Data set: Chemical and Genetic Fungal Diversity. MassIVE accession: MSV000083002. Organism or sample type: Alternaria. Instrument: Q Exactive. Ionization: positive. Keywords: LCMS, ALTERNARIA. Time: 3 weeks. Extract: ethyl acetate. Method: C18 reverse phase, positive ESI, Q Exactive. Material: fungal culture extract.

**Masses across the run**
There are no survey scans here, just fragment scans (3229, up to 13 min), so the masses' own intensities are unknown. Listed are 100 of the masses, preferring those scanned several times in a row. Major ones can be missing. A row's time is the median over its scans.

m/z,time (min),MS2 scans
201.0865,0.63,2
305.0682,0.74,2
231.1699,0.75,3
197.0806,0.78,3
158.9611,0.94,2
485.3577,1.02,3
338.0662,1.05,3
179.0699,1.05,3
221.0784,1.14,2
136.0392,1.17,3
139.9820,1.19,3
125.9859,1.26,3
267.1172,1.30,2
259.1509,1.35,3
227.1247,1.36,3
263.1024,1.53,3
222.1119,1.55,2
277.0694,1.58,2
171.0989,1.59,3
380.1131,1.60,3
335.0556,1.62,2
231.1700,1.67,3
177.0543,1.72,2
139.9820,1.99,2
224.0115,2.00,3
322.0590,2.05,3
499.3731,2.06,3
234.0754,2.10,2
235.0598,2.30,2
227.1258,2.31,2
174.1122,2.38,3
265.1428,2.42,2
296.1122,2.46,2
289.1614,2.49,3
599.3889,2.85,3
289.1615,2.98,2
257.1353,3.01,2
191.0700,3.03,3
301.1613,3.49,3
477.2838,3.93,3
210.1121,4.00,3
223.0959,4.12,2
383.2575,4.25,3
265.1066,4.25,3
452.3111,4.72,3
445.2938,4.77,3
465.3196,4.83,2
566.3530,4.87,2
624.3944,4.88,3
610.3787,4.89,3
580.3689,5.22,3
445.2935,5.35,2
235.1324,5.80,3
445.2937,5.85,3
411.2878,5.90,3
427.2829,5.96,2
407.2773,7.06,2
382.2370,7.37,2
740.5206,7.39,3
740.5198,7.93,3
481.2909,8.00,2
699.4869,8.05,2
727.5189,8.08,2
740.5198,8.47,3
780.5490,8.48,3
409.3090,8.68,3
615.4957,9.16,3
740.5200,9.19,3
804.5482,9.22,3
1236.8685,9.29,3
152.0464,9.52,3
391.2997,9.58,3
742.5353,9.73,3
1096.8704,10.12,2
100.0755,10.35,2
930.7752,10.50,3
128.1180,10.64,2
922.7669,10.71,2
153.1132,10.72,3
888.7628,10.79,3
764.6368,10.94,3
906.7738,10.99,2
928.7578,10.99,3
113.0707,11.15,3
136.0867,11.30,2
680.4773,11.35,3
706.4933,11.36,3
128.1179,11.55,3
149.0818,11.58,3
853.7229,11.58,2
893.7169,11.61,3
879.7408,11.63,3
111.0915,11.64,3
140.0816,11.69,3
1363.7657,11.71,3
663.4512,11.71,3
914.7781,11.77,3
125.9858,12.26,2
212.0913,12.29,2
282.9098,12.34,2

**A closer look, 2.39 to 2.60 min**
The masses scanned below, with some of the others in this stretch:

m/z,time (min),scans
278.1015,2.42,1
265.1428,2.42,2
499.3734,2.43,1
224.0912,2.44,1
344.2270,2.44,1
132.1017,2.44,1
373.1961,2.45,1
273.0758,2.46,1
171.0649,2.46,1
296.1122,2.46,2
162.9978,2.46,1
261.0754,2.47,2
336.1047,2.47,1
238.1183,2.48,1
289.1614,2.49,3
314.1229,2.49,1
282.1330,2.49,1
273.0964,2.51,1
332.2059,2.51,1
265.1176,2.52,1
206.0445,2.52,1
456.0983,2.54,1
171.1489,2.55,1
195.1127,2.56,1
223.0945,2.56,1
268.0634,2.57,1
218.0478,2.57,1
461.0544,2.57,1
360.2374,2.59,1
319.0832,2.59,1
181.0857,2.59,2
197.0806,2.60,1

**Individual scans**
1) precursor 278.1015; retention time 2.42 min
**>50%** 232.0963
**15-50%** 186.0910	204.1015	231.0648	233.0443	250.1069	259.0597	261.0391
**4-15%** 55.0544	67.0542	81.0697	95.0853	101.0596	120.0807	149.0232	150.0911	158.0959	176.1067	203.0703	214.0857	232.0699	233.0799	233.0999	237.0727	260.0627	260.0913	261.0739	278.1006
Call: Ion formula probably C14H16NO5+. Another ion of the same compound would help confirm this. Confidence 0.75.
Peak assignments:
55.0544: C4H7+
67.0542: C5H7+
81.0697: C6H9+ (loss of C8H7NO5)
95.0853: C7H11+ (loss of C7H5NO5)
101.0596: C5H9O2+ (loss of C9H7NO3)
149.0232: C8H5O3+ (loss of C6H11NO2)
150.0911: C9H12NO+ (loss of C5H4O4)
158.0959: C11H12N+ (loss of C3H4O5)
176.1067: C11H14NO+ (loss of C3H2O4)
186.0910: C12H12NO+ (loss of C2H4O4)
203.0703: C12H11O3+ (loss of C2H5NO2)
204.1015: C12H14NO2+ (loss of C2H2O3)
214.0857: C13H12NO2+ (loss of CH2O2 + H2O)
231.0648: C13H11O4+ (loss of CH5NO)
232.0963: C13H14NO3+ (loss of CH2O2)
233.0443: C12H9O5+ (loss of C2H7N)
233.0799: C13H13O4+ (loss of CH3NO)
250.1069: C13H16NO4+ (loss of CO)
260.0913: C14H14NO4+ (loss of H2O)
278.1006: precursor

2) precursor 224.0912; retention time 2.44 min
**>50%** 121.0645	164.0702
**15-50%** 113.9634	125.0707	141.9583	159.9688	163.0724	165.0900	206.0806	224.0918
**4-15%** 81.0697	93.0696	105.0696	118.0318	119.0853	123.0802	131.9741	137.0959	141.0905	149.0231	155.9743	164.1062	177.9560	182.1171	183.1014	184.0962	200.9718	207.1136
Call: Ion formula C11H14NO4+; adduct and structure open. Confidence 0.98.
Peak assignments:
81.0697: C6H9+ (loss of C5H5NO4)
93.0696: C7H9+ (loss of C4H5NO4)
105.0696: C8H9+ (loss of C3H5NO4)
119.0853: C9H11+ (loss of C2H3NO4)
121.0645: C8H9O+ (loss of C3H5NO3)
123.0802: C8H11O+ (loss of C3H3NO3)
137.0959: C9H13O+ (loss of C2HNO3)
141.0905: C8H13O2+ (loss of C3HNO2)
149.0231: C8H5O3+ (loss of C3H9NO)
164.0702: C9H10NO2+ (loss of C2H4O2)
165.0900: C10H13O2+ (loss of CHNO2)
206.0806: C11H12NO3+ (loss of H2O)
224.0918: precursor

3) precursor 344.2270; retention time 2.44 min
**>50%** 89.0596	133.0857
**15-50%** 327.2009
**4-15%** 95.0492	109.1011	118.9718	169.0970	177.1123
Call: Best structure, with high confidence: heptaethylene glycol, OCCOCCOCCOCCOCCOCCOCCO (C14H30O8, [M+NH4]+). Confidence 0.92. Likely class: Organooxygen compounds.
Peak assignments:
89.0596: C4H9O2+ from *CCOCCO
95.0492: C6H7O+
109.1011: C8H13+
133.0857: C6H13O3+ from *CCOCCOCCO
177.1123: C8H17O4+ from *CCOCCOCCOCCO
327.2009: C14H31O8+ (loss of NH3)
Ranked candidates for C14H30O8 [M+NH4]+:
heptaethylene glycol, OCCOCCOCCOCCOCCOCCOCCO 92%
something else 8%

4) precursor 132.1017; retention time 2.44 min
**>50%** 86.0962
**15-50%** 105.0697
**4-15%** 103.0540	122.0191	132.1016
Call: Likely formula C6H13NO2 ([M+H]+, ion C6H14NO2+). Confidence 1.00. Likely class: Carboxylic acids and derivatives.
Peak assignments:
86.0962: C5H12N+ (loss of CH2O2)
132.1016: precursor
Ranked candidates for C6H13NO2 [M+H]+:
Leucine, CC(C)CC(N)C(=O)O 15%
Isoleucine, CCC(C)C(N)C(=O)O 4%
Norleucine, CCCCC(N)C(=O)O 4%
something else 77%

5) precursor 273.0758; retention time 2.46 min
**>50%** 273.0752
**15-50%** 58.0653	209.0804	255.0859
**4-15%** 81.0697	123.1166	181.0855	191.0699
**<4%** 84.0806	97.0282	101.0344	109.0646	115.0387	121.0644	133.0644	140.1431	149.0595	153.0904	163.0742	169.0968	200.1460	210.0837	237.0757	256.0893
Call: Likely formula C15H12O5 ([M+H]+, ion C15H13O5+).

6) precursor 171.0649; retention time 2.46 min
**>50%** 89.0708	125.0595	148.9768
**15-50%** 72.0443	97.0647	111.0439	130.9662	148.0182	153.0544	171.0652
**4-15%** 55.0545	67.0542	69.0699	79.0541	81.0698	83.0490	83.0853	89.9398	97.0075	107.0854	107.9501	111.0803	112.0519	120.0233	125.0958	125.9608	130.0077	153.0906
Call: Likely formula C8H10O4 ([M+H]+, ion C8H11O4+).

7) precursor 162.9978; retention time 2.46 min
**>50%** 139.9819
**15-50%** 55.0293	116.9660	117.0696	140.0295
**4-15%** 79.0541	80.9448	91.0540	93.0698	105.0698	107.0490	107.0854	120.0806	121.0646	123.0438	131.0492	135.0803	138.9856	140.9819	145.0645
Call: Likely inorganic or metal-containing ion. This scan alone may not settle the call. Confidence 0.78.

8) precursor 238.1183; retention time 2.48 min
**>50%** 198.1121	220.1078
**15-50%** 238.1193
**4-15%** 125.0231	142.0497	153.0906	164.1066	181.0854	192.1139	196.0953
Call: Ion formula probably C11H16N3O3+. This scan alone may not settle the call. Confidence 0.74.
Peak assignments:
125.0231: C6H5O3+ (loss of C5H11N3)
142.0497: C6H8NO3+ (loss of C5H8N2)
153.0906: C9H13O2+ (loss of C2H3N3O)
164.1066: C10H14NO+ (loss of CH2N2O2)
181.0854: C10H13O3+ (loss of CH3N3)
198.1121: C10H16NO3+ (loss of CN2)
220.1078: C11H14N3O2+ (loss of H2O)
238.1193: precursor

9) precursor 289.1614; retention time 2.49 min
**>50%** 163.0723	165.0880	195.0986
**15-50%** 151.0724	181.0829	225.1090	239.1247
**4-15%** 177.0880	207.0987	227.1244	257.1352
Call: Ion formula probably C10H21N6O4+. Confidence 0.81. Likely class: Organooxygen compounds.
Peak assignments:
177.0880: C7H9N6+
195.0986: C7H11N6O+
207.0987: C8H11N6O+
225.1090: C8H13N6O2+
227.1244: C8H15N6O2+ (loss of C2H6O2)
239.1247: C9H15N6O2+
257.1352: C9H17N6O3+ (loss of CH4O)

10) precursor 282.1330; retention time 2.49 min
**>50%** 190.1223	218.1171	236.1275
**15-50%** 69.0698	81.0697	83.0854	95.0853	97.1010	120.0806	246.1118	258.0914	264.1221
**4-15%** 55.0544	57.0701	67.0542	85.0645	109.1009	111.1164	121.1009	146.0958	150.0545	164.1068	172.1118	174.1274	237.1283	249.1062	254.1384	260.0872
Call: Likely formula C14H19NO5 ([M+H]+, ion C14H20NO5+). Confidence 0.84.
Peak assignments:
55.0544: C4H7+
57.0701: C4H9+
67.0542: C5H7+
69.0698: C5H9+
81.0697: C6H9+
83.0854: C6H11+ (loss of C8H9NO5)
85.0645: C5H9O+ (loss of C9H11NO4)
95.0853: C7H11+ (loss of C7H9NO5)
97.1010: C7H13+ (loss of C7H7NO5)
109.1009: C8H13+ (loss of C6H7NO5)
111.1164: C8H15+ (loss of C6H5NO5)
120.0806: C8H10N+ (loss of C6H10O5)
121.1009: C9H13+ (loss of C5H7NO5)
146.0958: C10H12N+ (loss of C4H8O5)
150.0545: C8H8NO2+ (loss of C6H12O3)
164.1068: C10H14NO+ (loss of C4H6O4)
172.1118: C12H14N+ (loss of C2H6O5)
174.1274: C12H16N+ (loss of C2H4O5)
190.1223: C12H16NO+ (loss of C2H4O4)
218.1171: C13H16NO2+ (loss of CH2O2 + H2O)
236.1275: C13H18NO3+ (loss of CH2O2)
246.1118: C14H16NO3+ (loss of 2 H2O)
254.1384: C13H20NO4+ (loss of CO)
264.1221: C14H18NO4+ (loss of H2O)

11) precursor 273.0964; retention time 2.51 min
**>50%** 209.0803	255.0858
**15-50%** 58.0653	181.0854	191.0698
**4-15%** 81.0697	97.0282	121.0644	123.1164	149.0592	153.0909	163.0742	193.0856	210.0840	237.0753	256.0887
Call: Likely formula C12H16O7 ([M+H]+, ion C12H17O7+). Confidence 0.99.
Peak assignments:
81.0697: C6H9+ (loss of C6H8O7)
97.0282: C5H5O2+ (loss of C7H12O5)
121.0644: C8H9O+ (loss of C4H8O6)
123.1164: C9H15+ (loss of C3H2O7)
149.0592: C9H9O2+ (loss of C3H8O5)
153.0909: C9H13O2+ (loss of C3H4O5)
163.0742: C10H11O2+ (loss of C2H6O5)
181.0854: C10H13O3+ (loss of C2H4O4)
191.0698: C11H11O3+
193.0856: C11H13O3+ (loss of CH4O4)
209.0803: C11H13O4+ (loss of CH2O2 + H2O)
237.0753: C12H13O5+ (loss of 2 H2O)
255.0858: C12H15O6+ (loss of H2O)

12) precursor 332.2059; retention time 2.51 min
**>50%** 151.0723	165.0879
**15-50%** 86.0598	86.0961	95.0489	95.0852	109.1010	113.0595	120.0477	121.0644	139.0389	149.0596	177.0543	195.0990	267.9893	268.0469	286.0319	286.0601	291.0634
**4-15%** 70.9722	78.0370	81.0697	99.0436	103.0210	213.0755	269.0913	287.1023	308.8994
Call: Ion formula probably C16H30NO6+. This scan alone may not settle the call. Much of the strong signal is not assigned to this ion.

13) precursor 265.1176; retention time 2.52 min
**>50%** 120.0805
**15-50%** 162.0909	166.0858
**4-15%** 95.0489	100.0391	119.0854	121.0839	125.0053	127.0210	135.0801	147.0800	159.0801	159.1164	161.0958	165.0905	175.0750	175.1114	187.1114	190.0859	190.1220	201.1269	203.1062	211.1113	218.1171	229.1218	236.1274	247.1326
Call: Likely formula C13H16N2O4 ([M+H]+, ion C13H17N2O4+). Confidence 0.99. Likely class: Carboxylic acids and derivatives.
Peak assignments:
95.0489: C6H7O+ (loss of C7H10N2O3)
100.0391: C4H6NO2+ (loss of C9H11NO2)
119.0854: C9H11+ (loss of C4H6N2O4)
120.0805: C8H10N+ (loss of C5H7NO4)
135.0801: C9H11O+ (loss of C4H6N2O3)
147.0800: C10H11O+ (loss of C3H6N2O3)
159.0801: C11H11O+ (loss of C2H6N2O3)
159.1164: C12H15+ (loss of CH2N2O4)
161.0958: C11H13O+ (loss of C2H4N2O3)
162.0909: C10H12NO+ (loss of C3H5NO3)
165.0905: C10H13O2+ (loss of C3H4N2O2)
166.0858: C9H12NO2+ (loss of C4H5NO2)
175.0750: C11H11O2+ (loss of C2H6N2O2)
175.1114: C12H15O+ (loss of CH2N2O3)
190.0859: C11H12NO2+ (loss of C2H5NO2)
190.1220: C12H16NO+ (loss of CHNO3)
Ranked candidates for C13H16N2O4 [M+H]+:
2-[[(2S)-2-acetamido-3-phenylpropanoyl]amino]acetic acid, CC(=O)NC(Cc1ccccc1)C(=O)NCC(=O)O 20%
2-[(2-acetamidoacetyl)amino]-3-phenylpropanoic acid, CC(=O)NCC(=O)NC(Cc1ccccc1)C(=O)O 6%
something else 74%

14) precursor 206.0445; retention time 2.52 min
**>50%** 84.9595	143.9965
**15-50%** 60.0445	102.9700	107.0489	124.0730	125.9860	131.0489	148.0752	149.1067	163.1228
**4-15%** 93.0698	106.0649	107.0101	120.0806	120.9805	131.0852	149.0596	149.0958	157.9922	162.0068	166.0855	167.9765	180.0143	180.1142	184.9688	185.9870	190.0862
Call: Ion formula probably C10H8NO4+. This scan alone may not settle the call. Much of the strong signal is not assigned to this ion.

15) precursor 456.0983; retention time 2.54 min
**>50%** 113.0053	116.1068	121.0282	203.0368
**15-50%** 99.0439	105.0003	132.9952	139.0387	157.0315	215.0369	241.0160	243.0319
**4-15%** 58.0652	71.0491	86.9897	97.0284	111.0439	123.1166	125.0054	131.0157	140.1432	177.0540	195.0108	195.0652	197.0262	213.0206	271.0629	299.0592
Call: Small ions: 140.1432 C9H18N+, 139.0387 C7H7O3+, 123.1166 C9H15+, 116.1068 C6H14NO+, 111.0439 C6H7O2+, 99.0439 C5H7O2+, 97.0284 C5H5O2+, 71.0491 C4H7O+, 58.0652 C3H8N+. Ranked ion formulas (unconfirmed): C19H23ClN3O6S+ 0.38. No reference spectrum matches.

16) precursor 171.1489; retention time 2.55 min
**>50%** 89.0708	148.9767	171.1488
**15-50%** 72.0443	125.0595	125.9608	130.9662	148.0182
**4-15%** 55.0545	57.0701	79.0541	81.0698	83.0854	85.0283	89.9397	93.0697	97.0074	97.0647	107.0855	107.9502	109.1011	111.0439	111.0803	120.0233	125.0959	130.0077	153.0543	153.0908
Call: Ion formula probably C9H19N2O+. Much of the strong signal is not assigned to this ion.

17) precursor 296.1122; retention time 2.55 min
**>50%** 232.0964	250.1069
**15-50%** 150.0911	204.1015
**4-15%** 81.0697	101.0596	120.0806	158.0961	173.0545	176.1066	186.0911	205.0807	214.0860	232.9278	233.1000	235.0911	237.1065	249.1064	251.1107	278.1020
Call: Likely formula C14H17NO6 ([M+H]+, ion C14H18NO6+). Confidence 0.98.
Peak assignments:
81.0697: C6H9+
101.0596: C5H9O2+ (loss of C9H9NO4)
120.0806: C8H10N+ (loss of C6H8O6)
150.0911: C9H12NO+ (loss of C5H6O5)
158.0961: C11H12N+ (loss of C3H6O6)
176.1066: C11H14NO+ (loss of C3H4O5)
186.0911: C12H12NO+ (loss of C2H6O5)
204.1015: C12H14NO2+ (loss of C2H4O4)
214.0860: C13H12NO2+
232.0964: C13H14NO3+ (loss of CH2O2 + H2O)
250.1069: C13H16NO4+ (loss of CH2O2)
278.1020: C14H16NO5+ (loss of H2O)

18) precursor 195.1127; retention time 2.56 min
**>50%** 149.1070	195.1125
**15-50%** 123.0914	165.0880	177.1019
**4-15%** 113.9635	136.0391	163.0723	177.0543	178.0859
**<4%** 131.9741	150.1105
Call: Ion formula C10H15N2O2+; adduct and structure open. Confidence 0.99.
Peak assignments:
123.0914: C7H11N2+ (loss of C3H4O2)
136.0391: C7H6NO2+ (loss of C3H9N)
149.1070: C9H13N2+ (loss of CH2O2)
177.1019: C10H13N2O+ (loss of H2O)
178.0859: C10H12NO2+ (loss of NH3)
195.1125: precursor

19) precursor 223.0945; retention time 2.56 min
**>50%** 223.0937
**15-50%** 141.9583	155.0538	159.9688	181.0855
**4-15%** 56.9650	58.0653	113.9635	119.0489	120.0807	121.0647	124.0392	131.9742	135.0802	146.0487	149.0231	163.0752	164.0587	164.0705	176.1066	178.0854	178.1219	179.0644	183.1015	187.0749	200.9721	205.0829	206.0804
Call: Mass differences fit H2O to 205.0829. Small ions: 135.0802 C9H11O+, 121.0647 C8H9O+, 120.0807 C8H10N+, 58.0653 C3H8N+. Often a marker: 120.0807 (phenylalanine immonium); isomers are possible. Formula: undetermined. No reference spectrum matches.

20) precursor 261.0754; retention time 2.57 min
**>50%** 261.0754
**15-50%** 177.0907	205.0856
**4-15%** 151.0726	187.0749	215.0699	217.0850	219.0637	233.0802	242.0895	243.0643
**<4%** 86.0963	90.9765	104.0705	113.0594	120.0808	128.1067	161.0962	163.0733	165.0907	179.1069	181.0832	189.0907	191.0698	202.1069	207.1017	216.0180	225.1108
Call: Mass differences fit H2O to 243.0643, CO to 233.0802, CO2 to 217.0850, CH2O2 to 215.0699. Small ions: 128.1067 C7H14NO+, 113.0594 C6H9O2+, 104.0705 C4H10NO2+, 86.0963 C5H12N+. Formula: undetermined. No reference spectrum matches.

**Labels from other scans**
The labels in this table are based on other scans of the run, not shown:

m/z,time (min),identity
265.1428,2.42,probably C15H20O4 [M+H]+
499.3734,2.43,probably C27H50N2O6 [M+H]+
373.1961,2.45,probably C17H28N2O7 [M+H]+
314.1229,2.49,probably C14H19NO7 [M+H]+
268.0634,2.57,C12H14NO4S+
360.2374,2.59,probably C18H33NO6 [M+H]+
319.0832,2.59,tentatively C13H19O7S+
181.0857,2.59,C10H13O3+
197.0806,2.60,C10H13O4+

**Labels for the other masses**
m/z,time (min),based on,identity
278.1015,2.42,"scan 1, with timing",probably [M+H-2H2O]+ of the molecule that gives 314.1229 (C14H19NO7)
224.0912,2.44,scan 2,C11H14NO4+
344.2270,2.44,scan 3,"heptaethylene glycol, C14H30O8 [M+NH4]+, usually a lab contaminant"
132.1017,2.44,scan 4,probably C6H13NO2 [M+H]+
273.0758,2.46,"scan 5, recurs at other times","probably C15H12O5 [M+H]+ (perhaps background, or a peak's tail)"
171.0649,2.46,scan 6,probably C8H10O4 [M+H]+
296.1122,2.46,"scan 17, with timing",probably [M+H-H2O]+ of the molecule that gives 314.1229 (C14H19NO7)
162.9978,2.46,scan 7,probably an inorganic or metal-containing ion
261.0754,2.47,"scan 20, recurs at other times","no label (perhaps background, or a peak's tail)"
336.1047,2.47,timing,probably [M+Na]+ of the molecule that gives 314.1229 (C14H19NO7)
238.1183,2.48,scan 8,tentatively C11H16N3O3+
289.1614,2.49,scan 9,tentatively C10H21N6O4+
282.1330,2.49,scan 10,probably C14H19NO5 [M+H]+
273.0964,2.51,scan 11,probably C12H16O7 [M+H]+
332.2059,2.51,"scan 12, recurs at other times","tentatively C16H30NO6+ (the spectrum may be mixed) (perhaps background, or a peak's tail)"
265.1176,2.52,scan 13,probably C13H16N2O4 [M+H]+
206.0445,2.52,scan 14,tentatively C10H8NO4+ (the spectrum may be mixed)
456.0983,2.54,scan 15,no label
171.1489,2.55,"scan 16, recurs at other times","tentatively C9H19N2O+ (the spectrum may be mixed) (perhaps background, or a peak's tail)"
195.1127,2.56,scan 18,C10H15N2O2+
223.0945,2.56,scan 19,no label
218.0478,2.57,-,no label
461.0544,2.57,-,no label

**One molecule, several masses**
- At 2.49 min, 4 masses probably come from one molecule, C14H19NO7: 314.1229 [M+H]+, 336.1047 [M+Na]+, 296.1122 [M+H-H2O]+ and 278.1015 [M+H-2H2O]+.